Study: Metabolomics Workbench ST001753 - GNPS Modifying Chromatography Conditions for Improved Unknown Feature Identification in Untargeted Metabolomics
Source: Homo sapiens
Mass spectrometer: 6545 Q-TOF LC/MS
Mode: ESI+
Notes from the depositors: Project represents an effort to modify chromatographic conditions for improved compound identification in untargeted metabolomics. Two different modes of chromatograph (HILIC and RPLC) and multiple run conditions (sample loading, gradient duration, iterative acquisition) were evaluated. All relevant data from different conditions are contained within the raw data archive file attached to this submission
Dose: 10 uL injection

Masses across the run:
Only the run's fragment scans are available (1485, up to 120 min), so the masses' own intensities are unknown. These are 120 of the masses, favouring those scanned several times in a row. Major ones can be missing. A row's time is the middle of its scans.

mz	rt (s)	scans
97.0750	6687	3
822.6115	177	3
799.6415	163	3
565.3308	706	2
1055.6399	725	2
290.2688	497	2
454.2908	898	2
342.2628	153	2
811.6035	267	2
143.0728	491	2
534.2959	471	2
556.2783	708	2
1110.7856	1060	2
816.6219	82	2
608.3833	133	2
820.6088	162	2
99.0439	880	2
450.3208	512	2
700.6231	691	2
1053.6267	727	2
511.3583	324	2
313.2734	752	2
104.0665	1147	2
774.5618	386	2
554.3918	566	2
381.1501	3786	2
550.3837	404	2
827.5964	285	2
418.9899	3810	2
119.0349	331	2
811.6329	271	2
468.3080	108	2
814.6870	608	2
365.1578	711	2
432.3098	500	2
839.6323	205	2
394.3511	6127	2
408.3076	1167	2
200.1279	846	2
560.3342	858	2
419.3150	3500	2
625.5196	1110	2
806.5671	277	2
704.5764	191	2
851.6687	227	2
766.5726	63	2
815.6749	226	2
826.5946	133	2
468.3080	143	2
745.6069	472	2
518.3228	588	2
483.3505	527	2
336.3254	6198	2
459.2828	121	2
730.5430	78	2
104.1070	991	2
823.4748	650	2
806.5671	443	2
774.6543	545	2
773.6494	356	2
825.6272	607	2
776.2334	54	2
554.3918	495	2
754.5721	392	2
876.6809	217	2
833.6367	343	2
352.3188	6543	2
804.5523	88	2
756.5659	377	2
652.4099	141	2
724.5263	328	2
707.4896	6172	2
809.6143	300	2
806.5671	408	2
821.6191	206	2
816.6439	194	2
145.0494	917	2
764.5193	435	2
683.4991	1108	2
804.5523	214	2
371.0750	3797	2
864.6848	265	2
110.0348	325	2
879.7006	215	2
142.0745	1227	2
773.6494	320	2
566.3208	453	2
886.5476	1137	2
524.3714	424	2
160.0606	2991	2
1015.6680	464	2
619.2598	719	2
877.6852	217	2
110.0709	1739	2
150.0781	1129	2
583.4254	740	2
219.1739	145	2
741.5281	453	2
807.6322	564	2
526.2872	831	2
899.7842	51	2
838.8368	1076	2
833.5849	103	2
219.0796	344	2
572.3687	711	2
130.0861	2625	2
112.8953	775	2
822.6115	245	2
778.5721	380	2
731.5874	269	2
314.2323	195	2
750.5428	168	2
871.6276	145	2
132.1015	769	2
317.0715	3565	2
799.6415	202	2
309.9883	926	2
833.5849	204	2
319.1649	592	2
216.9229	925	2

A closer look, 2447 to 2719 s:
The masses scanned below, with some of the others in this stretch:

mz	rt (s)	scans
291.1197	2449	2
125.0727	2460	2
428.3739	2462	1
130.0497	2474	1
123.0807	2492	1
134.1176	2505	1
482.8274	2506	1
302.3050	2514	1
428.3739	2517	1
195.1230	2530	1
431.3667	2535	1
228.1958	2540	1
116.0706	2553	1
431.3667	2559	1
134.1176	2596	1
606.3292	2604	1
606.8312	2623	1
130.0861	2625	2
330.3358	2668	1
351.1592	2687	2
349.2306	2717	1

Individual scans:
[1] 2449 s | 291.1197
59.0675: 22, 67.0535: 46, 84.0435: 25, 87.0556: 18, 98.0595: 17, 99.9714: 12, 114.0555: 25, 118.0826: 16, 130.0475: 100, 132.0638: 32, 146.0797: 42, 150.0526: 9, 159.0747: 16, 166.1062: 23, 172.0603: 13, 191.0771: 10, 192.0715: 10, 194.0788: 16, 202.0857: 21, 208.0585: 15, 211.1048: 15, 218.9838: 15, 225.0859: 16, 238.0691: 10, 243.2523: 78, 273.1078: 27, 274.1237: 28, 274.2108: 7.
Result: Ion formula probably C11H19N2O7+. This scan alone may not settle the call.

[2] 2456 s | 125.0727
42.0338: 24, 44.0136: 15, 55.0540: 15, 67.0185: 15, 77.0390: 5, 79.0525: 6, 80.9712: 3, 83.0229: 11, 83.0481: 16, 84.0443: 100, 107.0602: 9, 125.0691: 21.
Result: Ion formula C6H9N2O+; adduct and structure open. (p = 0.91).
Peak assignments:
- 107.0602 C6H7N2+
- 84.0443 C4H6NO+
- 83.0481 C5H7O+
- 67.0185 C4H3O+
- 55.0540 C4H7+
- 44.0136 CH2NO+
- 42.0338 C2H4N+

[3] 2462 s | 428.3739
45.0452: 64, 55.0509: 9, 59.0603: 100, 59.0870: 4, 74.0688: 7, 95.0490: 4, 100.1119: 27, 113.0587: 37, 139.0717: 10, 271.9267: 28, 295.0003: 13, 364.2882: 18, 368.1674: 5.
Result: Low-mass fragments fit 100.1119 C6H14N+, 59.0603 C2H7N2+. No formula scored well. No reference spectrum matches.

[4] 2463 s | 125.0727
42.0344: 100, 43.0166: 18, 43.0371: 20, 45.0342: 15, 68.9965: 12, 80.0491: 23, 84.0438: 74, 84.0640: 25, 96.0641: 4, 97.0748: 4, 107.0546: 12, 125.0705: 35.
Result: Ion formula C6H9N2O+; adduct and structure open. (p = 0.91).
Peak assignments:
- 125.0705 C6H9N2O+ precursor
- 84.0438 C4H6NO+
- 80.0491 C5H6N+
- 45.0342 C2H5O+
- 42.0344 C2H4N+

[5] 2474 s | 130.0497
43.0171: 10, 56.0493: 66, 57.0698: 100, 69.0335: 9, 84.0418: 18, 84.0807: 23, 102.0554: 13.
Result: Ion formula C5H8NO3+; adduct and structure open. Much of the strong signal is not assigned to this ion.

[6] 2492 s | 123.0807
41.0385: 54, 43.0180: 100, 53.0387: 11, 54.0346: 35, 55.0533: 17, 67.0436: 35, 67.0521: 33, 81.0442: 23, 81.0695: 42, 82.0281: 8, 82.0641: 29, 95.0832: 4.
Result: Precursor loses C2H2O to 81.0695. Low-mass fragments fit 81.0695 C6H9+, 55.0533 C4H7+, 54.0346 C3H4N+, 53.0387 C4H5+, 43.0180 C2H3O+, 41.0385 C3H5+. No formula scored well. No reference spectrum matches.

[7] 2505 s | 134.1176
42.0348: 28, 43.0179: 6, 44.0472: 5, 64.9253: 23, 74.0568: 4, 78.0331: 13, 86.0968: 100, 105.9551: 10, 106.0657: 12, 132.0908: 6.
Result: Ion C6H16NO2+, likely [M+H]+ of C6H15NO2; structure open. This scan alone may not settle the call. (p = 0.86).
Peak assignments:
- 86.0968 C5H12N+
- 43.0179 C2H3O+

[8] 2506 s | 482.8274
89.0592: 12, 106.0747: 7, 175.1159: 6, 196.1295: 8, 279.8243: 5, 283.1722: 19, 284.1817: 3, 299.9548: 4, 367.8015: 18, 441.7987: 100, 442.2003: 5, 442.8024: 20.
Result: Reads as inorganic or metal-containing ion. (p = 0.80)

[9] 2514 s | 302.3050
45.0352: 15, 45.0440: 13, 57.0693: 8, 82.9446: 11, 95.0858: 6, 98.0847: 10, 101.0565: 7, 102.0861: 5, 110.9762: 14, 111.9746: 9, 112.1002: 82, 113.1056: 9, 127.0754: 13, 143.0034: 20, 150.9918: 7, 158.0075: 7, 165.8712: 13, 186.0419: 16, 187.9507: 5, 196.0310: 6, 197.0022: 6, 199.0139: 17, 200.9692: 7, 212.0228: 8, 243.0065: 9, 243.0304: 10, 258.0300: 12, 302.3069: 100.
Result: Ion formula probably C18H40NO2+. Much of the strong signal is not assigned to this ion.

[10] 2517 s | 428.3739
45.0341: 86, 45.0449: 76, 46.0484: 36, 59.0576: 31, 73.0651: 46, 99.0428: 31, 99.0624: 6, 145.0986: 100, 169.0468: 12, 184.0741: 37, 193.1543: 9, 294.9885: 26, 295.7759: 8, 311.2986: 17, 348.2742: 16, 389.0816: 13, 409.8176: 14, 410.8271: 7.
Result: Low-mass fragments fit 73.0651 C4H9O+, 45.0341 C2H5O+. No formula scored well. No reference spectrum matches.

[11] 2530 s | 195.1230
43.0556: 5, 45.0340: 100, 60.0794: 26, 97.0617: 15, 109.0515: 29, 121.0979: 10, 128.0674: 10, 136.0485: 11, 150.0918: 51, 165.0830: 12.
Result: Low-mass fragments fit 150.0918 C9H12NO+, 45.0340 C2H5O+. Formula candidates: C9H15N4O+ 0.10. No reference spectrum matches.

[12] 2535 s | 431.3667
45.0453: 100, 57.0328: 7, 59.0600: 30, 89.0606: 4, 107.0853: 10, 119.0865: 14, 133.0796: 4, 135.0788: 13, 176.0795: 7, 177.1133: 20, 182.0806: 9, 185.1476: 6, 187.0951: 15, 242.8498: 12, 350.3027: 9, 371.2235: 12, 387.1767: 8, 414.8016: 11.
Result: Low-mass fragments fit 107.0853 C8H11+, 59.0600 C2H7N2+, 57.0328 C3H5O+. No formula scored well. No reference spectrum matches.

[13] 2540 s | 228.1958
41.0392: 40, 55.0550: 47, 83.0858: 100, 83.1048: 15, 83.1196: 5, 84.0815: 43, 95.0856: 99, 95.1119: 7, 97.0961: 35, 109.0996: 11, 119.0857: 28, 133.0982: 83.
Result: Ion formula C13H26NO2+; adduct and structure open. (p = 0.95).
Peak assignments:
- 119.0857 C9H11+
- 95.0856 C7H11+
- 84.0815 C5H10N+
- 83.0858 C6H11+
- 55.0550 C4H7+
- 41.0392 C3H5+

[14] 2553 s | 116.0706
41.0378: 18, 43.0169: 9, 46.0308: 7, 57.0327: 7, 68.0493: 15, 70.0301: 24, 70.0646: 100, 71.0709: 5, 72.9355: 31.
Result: [M+H]+ of C5H9NO2; best candidate, uncertain: Proline, O=C(O)C1CCCN1. (p = 0.61).
Peak assignments:
- 70.0646 C4H8N+
- 68.0493 C4H6N+
- 57.0327 C3H5O+
- 43.0169 C2H3O+
- 41.0378 C3H5+
Chance of each structure for C5H9NO2 [M+H]+:
- 61% Proline, O=C(O)C1CCCN1
- 39% none of these

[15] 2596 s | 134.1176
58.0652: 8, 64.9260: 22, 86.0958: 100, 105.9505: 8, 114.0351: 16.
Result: Ion C6H16NO2+, likely [M+H]+ of C6H15NO2; structure open. (p = 0.90).
Peak assignments:
- 86.0958 C5H12N+
- 58.0652 C3H8N+

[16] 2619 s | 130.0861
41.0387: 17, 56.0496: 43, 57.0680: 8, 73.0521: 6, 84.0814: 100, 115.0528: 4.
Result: Ion C6H12NO2+, likely [M+H]+ of C6H11NO2; structure open. (p = 0.97).
Peak assignments:
- 84.0814 C5H10N+
- 56.0496 C3H6N+
- 41.0387 C3H5+
Chance of each structure for C6H11NO2 [M+H]+:
- 22% Pipecolic acid, O=C(O)C1CCCCN1
- 4% 2-iminohexanoic acid, CCCCC(=N)C(=O)O
- 4% 2-imino-3-methylpentanoic acid, CCC(C)C(=N)C(=O)O
- 70% none of these

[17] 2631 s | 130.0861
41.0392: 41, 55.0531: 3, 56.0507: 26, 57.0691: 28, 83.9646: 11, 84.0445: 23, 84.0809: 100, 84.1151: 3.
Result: Ion C6H12NO2+, likely [M+H]+ of C6H11NO2; structure open. (p = 0.95).
Peak assignments:
- 84.0809 C5H10N+
- 84.0445 C4H6NO+
- 57.0691 C4H9+
- 41.0392 C3H5+

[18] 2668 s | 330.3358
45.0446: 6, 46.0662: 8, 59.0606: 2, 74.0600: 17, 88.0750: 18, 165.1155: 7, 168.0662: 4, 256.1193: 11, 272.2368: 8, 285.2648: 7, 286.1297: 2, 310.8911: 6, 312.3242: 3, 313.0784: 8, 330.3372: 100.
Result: Ion formula C20H44NO2+; adduct and structure open.

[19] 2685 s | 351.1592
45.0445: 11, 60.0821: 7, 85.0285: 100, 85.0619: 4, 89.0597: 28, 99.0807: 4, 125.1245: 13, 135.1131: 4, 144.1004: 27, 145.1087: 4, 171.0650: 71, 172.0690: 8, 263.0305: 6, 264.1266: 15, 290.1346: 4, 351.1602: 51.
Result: Ion formula probably C14H27N2O6S+. (p = 0.63).
Peak assignments:
- 351.1602 C14H27N2O6S+ precursor
- 264.1266 C11H22NO4S+
- 171.0650 C8H11O4+
- 89.0597 C4H9O2+
- 85.0285 C4H5O2+
Chance of each structure for C14H26N2O6S [M+H]+:
- 12% CC(CC(=O)OC(CC(=O)[O-])C[N+](C)(C)C)SCC(N)C(=O)O (in silico)
- 88% none of these

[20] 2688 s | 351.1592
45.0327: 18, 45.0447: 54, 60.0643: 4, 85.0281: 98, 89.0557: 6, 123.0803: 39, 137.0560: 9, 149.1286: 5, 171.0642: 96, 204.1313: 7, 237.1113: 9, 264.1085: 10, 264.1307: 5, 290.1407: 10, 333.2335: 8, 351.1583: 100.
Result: Low-mass fragments fit 85.0281 C4H5O2+, 45.0327 C2H5O+. No formula scored well. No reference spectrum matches.

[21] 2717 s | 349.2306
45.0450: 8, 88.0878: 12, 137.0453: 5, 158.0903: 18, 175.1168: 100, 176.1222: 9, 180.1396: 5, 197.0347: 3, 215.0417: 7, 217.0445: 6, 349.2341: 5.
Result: Ion formula probably C12H29N8O4+. This ion alone may not settle the call. (p = 0.63).
Peak assignments:
- 349.2341 C12H29N8O4+ precursor
- 137.0453 C5H5N4O+

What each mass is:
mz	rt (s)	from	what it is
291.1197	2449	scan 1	tentatively C11H19N2O7+
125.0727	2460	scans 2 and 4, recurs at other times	C6H9N2O+ (perhaps background, or a peak's tail)
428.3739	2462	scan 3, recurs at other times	unknown (perhaps background, or a peak's tail)
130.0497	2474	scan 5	probably C5H8NO3+ (the spectrum may be mixed)
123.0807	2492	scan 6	unknown
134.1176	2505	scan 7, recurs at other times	probably C6H15NO2 [M+H]+ (perhaps background, or a peak's tail)
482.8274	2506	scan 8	probably an inorganic or metal-containing ion
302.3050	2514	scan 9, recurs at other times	tentatively C18H40NO2+ (the spectrum may be mixed) (perhaps background, or a peak's tail)
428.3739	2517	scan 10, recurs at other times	unknown (perhaps background, or a peak's tail)
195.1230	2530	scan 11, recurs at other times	unknown (perhaps background, or a peak's tail)
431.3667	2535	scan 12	unknown
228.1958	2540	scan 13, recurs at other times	C13H26NO2+ (perhaps background, or a peak's tail)
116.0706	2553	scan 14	tentatively Proline, C5H9NO2 [M+H]+
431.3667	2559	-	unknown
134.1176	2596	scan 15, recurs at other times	probably C6H15NO2 [M+H]+ (perhaps background, or a peak's tail)
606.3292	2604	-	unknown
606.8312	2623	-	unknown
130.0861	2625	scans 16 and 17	probably C6H11NO2 [M+H]+
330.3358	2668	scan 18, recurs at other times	probably C20H44NO2+ (perhaps background, or a peak's tail)
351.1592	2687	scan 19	tentatively C14H27N2O6S+
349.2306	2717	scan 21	tentatively C12H29N8O4+